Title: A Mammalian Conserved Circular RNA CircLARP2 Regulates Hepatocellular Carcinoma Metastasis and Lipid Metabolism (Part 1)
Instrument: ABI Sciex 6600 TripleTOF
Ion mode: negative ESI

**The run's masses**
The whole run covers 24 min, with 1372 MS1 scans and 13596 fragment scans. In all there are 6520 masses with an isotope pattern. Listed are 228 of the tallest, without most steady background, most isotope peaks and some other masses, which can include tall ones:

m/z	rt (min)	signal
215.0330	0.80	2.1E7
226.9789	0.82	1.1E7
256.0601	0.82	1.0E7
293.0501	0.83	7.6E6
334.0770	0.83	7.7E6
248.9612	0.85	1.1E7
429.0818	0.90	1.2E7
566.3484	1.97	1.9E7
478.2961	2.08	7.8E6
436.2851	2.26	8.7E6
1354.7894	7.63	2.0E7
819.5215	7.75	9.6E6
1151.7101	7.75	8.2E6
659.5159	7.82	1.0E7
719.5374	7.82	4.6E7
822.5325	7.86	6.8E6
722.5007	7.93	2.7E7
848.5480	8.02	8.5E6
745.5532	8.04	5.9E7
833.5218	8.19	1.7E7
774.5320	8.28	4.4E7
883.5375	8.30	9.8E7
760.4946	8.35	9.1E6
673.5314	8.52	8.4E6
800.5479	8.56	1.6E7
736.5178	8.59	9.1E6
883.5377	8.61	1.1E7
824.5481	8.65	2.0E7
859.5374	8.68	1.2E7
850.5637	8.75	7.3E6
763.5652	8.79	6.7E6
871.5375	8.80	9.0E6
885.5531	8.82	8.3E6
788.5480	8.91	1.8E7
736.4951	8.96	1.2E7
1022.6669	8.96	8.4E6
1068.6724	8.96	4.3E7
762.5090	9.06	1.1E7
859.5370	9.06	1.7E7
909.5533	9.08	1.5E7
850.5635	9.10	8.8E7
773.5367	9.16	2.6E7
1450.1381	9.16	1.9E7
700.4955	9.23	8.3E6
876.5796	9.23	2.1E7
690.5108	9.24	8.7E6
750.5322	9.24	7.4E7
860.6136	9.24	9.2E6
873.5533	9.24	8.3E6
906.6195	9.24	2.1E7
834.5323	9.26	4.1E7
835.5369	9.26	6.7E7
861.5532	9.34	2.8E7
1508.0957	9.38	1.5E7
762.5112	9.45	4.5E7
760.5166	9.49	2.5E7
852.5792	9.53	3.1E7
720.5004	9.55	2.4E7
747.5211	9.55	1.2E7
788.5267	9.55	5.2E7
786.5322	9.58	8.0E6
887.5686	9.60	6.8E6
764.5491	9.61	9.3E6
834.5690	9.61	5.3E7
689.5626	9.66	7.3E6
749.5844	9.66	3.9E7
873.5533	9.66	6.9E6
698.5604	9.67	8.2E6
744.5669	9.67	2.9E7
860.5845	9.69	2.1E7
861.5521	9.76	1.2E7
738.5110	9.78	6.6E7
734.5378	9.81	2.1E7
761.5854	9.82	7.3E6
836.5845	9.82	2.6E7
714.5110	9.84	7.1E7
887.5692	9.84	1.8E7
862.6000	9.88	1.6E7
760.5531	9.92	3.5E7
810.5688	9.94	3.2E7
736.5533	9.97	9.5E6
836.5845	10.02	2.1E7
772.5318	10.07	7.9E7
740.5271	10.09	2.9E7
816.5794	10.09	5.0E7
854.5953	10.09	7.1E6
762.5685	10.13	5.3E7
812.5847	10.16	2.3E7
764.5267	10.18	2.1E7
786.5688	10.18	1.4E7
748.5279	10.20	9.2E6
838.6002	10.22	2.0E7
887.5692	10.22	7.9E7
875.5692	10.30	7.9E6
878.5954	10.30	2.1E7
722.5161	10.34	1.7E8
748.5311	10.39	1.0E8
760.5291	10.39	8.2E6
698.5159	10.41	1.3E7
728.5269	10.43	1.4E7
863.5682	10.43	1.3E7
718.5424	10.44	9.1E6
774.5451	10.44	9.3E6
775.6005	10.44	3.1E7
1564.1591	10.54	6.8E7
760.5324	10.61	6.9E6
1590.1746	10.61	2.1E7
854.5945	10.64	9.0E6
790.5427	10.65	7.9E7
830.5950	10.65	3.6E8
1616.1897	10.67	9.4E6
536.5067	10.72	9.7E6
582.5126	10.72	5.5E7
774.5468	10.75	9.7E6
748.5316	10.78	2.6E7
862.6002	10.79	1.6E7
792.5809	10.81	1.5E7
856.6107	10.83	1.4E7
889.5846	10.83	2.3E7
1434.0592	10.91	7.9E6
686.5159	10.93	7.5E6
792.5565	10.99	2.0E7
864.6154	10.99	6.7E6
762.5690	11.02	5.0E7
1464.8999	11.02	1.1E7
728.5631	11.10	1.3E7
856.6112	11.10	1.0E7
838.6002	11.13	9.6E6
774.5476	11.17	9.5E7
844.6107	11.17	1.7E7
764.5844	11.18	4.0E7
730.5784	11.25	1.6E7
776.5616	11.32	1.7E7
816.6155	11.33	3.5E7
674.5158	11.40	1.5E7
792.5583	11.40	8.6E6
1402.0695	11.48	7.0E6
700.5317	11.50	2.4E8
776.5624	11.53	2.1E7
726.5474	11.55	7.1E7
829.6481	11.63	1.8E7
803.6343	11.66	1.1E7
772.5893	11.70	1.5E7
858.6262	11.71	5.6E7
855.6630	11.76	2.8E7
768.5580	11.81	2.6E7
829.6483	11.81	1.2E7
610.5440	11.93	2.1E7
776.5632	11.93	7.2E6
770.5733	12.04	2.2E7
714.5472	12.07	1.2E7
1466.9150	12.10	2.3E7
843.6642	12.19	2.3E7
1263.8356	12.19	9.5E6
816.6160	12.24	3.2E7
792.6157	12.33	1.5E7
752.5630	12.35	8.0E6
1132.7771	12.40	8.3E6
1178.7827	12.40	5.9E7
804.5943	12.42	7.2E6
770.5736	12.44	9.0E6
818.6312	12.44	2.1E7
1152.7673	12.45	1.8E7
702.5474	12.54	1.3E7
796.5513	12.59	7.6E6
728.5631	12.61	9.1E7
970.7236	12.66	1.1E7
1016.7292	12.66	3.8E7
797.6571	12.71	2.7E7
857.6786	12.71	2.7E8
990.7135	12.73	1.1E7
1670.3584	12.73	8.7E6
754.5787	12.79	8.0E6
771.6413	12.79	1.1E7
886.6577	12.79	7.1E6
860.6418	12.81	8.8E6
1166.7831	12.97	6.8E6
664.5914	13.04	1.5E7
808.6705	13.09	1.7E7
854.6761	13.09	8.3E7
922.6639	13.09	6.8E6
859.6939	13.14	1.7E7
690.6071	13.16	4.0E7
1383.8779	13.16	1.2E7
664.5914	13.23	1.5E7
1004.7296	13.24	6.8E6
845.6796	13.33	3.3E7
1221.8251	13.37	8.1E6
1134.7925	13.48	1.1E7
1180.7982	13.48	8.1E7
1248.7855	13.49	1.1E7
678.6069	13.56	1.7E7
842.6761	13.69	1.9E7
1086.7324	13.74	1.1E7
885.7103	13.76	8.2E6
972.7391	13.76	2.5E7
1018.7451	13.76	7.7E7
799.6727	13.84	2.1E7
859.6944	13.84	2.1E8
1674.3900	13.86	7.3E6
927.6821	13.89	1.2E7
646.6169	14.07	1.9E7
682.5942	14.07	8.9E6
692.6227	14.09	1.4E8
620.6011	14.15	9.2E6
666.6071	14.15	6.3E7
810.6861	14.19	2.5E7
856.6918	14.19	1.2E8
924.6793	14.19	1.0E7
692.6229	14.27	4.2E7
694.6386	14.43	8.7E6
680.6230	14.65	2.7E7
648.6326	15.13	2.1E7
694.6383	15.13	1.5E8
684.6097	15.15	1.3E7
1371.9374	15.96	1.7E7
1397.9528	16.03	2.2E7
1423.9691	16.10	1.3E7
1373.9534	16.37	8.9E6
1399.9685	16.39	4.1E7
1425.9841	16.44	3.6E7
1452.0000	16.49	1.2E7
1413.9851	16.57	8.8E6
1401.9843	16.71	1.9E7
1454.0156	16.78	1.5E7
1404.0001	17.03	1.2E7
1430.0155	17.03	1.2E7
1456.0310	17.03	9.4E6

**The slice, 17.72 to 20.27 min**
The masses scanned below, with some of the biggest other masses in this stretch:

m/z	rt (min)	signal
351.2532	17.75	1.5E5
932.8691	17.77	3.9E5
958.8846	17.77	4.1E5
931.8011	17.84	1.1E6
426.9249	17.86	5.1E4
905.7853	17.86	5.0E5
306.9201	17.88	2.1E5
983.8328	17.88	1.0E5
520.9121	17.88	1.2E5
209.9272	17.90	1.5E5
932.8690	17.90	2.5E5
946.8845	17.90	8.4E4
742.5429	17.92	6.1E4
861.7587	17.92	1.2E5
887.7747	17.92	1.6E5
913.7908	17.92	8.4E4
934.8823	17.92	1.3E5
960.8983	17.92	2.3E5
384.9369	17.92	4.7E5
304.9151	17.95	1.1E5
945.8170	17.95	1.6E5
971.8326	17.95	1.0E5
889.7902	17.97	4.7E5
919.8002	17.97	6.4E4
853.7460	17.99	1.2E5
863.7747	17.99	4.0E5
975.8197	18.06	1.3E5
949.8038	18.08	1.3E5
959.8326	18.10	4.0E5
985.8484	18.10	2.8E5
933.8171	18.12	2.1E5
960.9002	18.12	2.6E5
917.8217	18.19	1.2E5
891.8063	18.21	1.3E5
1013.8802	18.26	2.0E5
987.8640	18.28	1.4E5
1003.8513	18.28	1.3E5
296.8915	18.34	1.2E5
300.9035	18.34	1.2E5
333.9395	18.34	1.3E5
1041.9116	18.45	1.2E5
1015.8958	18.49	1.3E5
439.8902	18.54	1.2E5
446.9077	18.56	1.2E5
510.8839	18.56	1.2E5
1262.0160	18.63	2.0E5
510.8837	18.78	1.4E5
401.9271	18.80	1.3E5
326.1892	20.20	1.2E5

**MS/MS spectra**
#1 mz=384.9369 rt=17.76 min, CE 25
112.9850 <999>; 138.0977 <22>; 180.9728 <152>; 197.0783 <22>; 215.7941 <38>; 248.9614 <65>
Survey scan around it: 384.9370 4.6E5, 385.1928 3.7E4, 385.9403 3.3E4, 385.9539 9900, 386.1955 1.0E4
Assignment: Probably not a sample metabolite as such: salt cluster ion, C6O6F9Na2-. Estimated probability 0.96.

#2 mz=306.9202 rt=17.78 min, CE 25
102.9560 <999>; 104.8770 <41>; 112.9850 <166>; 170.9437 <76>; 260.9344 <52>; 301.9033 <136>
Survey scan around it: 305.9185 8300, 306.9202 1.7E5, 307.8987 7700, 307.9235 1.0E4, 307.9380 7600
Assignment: Likely inorganic or metal-containing ion. A better scan would help confirm this. Estimated probability 0.78.

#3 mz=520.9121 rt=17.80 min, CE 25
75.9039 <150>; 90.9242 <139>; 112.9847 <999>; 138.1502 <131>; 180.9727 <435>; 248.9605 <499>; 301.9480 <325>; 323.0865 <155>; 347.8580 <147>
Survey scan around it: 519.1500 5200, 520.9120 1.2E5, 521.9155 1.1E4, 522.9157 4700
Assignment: Likely inorganic or metal-containing ion. Estimated probability 0.80.

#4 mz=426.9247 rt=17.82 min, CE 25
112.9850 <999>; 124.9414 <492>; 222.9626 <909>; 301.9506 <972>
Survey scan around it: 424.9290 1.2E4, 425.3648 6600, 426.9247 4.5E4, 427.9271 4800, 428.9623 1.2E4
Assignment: Likely inorganic or metal-containing ion. Estimated probability 0.65.

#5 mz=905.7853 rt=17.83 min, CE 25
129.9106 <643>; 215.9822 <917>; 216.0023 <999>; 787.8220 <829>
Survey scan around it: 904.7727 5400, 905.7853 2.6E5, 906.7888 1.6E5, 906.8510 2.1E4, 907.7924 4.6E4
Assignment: Tentative composition C56H105O8-. Much of the strong signal is not assigned to this ion.

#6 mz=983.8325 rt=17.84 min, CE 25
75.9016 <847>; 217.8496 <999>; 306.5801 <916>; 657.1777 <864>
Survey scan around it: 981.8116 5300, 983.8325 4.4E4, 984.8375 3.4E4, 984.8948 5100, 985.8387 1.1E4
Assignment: Tentative composition C62H111O8-. Much of the strong signal is not assigned to this ion.

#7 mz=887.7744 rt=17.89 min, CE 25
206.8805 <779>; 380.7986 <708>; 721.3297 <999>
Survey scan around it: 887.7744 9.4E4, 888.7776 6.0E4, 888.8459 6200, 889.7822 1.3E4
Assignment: Tentative composition C56H103O7-. Much of the strong signal is not assigned to this ion.

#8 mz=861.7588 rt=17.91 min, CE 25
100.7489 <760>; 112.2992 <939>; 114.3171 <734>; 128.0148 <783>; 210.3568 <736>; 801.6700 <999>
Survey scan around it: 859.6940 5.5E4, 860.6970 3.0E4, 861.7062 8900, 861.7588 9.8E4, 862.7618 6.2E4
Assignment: Tentative composition C54H101O7-. A better scan would help confirm this. Much of the strong signal is not assigned to this ion.

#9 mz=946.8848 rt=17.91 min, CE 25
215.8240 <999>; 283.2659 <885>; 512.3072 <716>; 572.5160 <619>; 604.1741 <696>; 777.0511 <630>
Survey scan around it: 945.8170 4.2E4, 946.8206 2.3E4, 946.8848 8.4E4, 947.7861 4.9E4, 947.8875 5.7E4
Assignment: Tentative composition C60H116NO6-. Much of the strong signal is not assigned to this ion.

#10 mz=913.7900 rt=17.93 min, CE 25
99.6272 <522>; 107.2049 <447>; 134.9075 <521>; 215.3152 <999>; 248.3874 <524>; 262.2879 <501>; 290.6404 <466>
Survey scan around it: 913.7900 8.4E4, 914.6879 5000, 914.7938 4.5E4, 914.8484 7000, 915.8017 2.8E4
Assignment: Tentative composition C58H105O7-. Another ion of the same compound would help confirm this. Much of the strong signal is not assigned to this ion.

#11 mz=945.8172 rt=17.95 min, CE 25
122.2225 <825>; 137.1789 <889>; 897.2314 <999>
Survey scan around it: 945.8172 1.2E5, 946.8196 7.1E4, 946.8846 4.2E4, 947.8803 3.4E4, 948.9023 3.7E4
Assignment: Tentative composition C59H109O8-. A better scan would help confirm this. Much of the strong signal is not assigned to this ion.

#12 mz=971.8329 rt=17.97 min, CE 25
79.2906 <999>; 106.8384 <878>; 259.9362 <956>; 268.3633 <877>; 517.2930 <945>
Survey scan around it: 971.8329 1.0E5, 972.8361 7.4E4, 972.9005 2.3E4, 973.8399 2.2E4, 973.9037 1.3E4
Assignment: Tentative composition C61H111O8-. A better scan would help confirm this. Much of the strong signal is not assigned to this ion.

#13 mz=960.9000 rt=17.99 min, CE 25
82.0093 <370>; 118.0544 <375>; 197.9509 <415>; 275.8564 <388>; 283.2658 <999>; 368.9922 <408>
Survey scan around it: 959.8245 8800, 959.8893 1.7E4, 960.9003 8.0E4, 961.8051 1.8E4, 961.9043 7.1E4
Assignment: Tentative composition C61H118NO6-. Much of the strong signal is not assigned to this ion.

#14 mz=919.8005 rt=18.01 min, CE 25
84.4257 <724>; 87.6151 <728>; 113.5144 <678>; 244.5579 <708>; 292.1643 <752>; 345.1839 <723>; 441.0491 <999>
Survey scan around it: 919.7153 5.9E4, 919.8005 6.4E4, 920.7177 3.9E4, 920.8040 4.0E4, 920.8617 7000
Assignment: Tentative composition C57H107O8-. Much of the strong signal is not assigned to this ion.

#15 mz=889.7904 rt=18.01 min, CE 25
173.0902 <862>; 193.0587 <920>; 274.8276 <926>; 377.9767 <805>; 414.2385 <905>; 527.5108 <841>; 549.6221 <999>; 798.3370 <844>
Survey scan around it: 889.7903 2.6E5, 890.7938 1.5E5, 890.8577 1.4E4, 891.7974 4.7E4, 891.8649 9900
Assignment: Tentative composition C56H105O7-. A better scan would help confirm this. Much of the strong signal is not assigned to this ion.

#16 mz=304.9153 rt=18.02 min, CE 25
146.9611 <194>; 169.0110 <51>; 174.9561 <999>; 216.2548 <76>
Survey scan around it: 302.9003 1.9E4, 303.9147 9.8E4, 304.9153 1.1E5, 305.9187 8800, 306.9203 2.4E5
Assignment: Likely inorganic or metal-containing ion. Estimated probability 0.65.

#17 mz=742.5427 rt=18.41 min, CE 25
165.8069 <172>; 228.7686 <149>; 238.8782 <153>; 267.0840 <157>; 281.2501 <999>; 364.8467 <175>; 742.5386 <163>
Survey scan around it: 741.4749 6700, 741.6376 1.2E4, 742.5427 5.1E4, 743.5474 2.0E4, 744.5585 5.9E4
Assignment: Likely formula C41H78NO8P ([M-H]-, ion C41H77NO8P-). Estimated probability 0.95. Class: Glycerophospholipids.

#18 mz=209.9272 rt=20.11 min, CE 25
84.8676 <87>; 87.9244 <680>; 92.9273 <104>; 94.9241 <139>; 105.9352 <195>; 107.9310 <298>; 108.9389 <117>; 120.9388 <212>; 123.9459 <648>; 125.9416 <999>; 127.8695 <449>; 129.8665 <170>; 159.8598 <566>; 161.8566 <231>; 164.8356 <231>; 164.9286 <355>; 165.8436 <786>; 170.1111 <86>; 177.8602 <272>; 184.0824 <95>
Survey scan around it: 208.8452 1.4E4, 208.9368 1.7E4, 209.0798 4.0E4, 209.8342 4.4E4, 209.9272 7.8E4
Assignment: Likely inorganic or metal-containing ion. Estimated probability 0.80.

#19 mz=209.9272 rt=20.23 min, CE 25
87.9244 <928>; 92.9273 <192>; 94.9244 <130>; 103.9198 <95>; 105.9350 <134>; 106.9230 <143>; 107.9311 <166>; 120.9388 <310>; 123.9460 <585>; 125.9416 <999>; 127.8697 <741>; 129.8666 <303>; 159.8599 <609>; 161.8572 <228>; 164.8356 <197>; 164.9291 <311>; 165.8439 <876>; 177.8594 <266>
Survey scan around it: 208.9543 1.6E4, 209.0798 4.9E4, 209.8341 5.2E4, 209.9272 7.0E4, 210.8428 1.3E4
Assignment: Likely inorganic or metal-containing ion. Estimated probability 0.80.

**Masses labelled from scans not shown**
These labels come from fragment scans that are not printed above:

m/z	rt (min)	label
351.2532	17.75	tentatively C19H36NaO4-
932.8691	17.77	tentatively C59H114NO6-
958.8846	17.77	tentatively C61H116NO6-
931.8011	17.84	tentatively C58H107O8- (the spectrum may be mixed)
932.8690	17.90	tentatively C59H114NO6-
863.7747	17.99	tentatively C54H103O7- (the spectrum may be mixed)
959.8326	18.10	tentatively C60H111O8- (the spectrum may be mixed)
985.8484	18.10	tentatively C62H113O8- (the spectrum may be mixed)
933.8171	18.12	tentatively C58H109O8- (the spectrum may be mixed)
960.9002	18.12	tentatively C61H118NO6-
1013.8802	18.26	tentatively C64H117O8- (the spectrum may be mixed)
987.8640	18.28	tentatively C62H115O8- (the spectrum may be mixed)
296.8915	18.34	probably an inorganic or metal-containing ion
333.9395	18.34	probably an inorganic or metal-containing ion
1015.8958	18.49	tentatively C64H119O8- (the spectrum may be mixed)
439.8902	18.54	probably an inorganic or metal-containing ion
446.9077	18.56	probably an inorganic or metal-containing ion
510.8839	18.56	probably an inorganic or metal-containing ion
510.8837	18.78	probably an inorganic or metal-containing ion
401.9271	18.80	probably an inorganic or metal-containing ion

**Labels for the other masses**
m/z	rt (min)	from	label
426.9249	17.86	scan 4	probably an inorganic or metal-containing ion
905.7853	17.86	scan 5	tentatively C56H105O8- (the spectrum may be mixed)
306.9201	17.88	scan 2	probably an inorganic or metal-containing ion
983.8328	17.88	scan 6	tentatively C62H111O8- (the spectrum may be mixed)
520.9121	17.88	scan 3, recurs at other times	probably an inorganic or metal-containing ion (perhaps background, or a peak's tail)
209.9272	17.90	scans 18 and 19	probably an inorganic or metal-containing ion
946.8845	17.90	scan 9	tentatively C60H116NO6- (the spectrum may be mixed)
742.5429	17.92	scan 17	probably C41H78NO8P [M-H]-
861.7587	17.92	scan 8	tentatively C54H101O7- (the spectrum may be mixed)
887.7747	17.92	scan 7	tentatively C56H103O7- (the spectrum may be mixed)
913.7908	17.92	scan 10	tentatively C58H105O7- (the spectrum may be mixed)
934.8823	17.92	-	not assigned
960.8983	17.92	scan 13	tentatively C61H118NO6- (the spectrum may be mixed)
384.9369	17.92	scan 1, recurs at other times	probably a salt cluster ion (perhaps background, or a peak's tail)
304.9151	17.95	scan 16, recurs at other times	probably an inorganic or metal-containing ion (perhaps background, or a peak's tail)
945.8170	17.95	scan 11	tentatively C59H109O8- (the spectrum may be mixed)
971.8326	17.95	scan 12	tentatively C61H111O8- (the spectrum may be mixed)
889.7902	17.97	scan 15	tentatively C56H105O7- (the spectrum may be mixed)
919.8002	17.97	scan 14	tentatively C57H107O8- (the spectrum may be mixed)
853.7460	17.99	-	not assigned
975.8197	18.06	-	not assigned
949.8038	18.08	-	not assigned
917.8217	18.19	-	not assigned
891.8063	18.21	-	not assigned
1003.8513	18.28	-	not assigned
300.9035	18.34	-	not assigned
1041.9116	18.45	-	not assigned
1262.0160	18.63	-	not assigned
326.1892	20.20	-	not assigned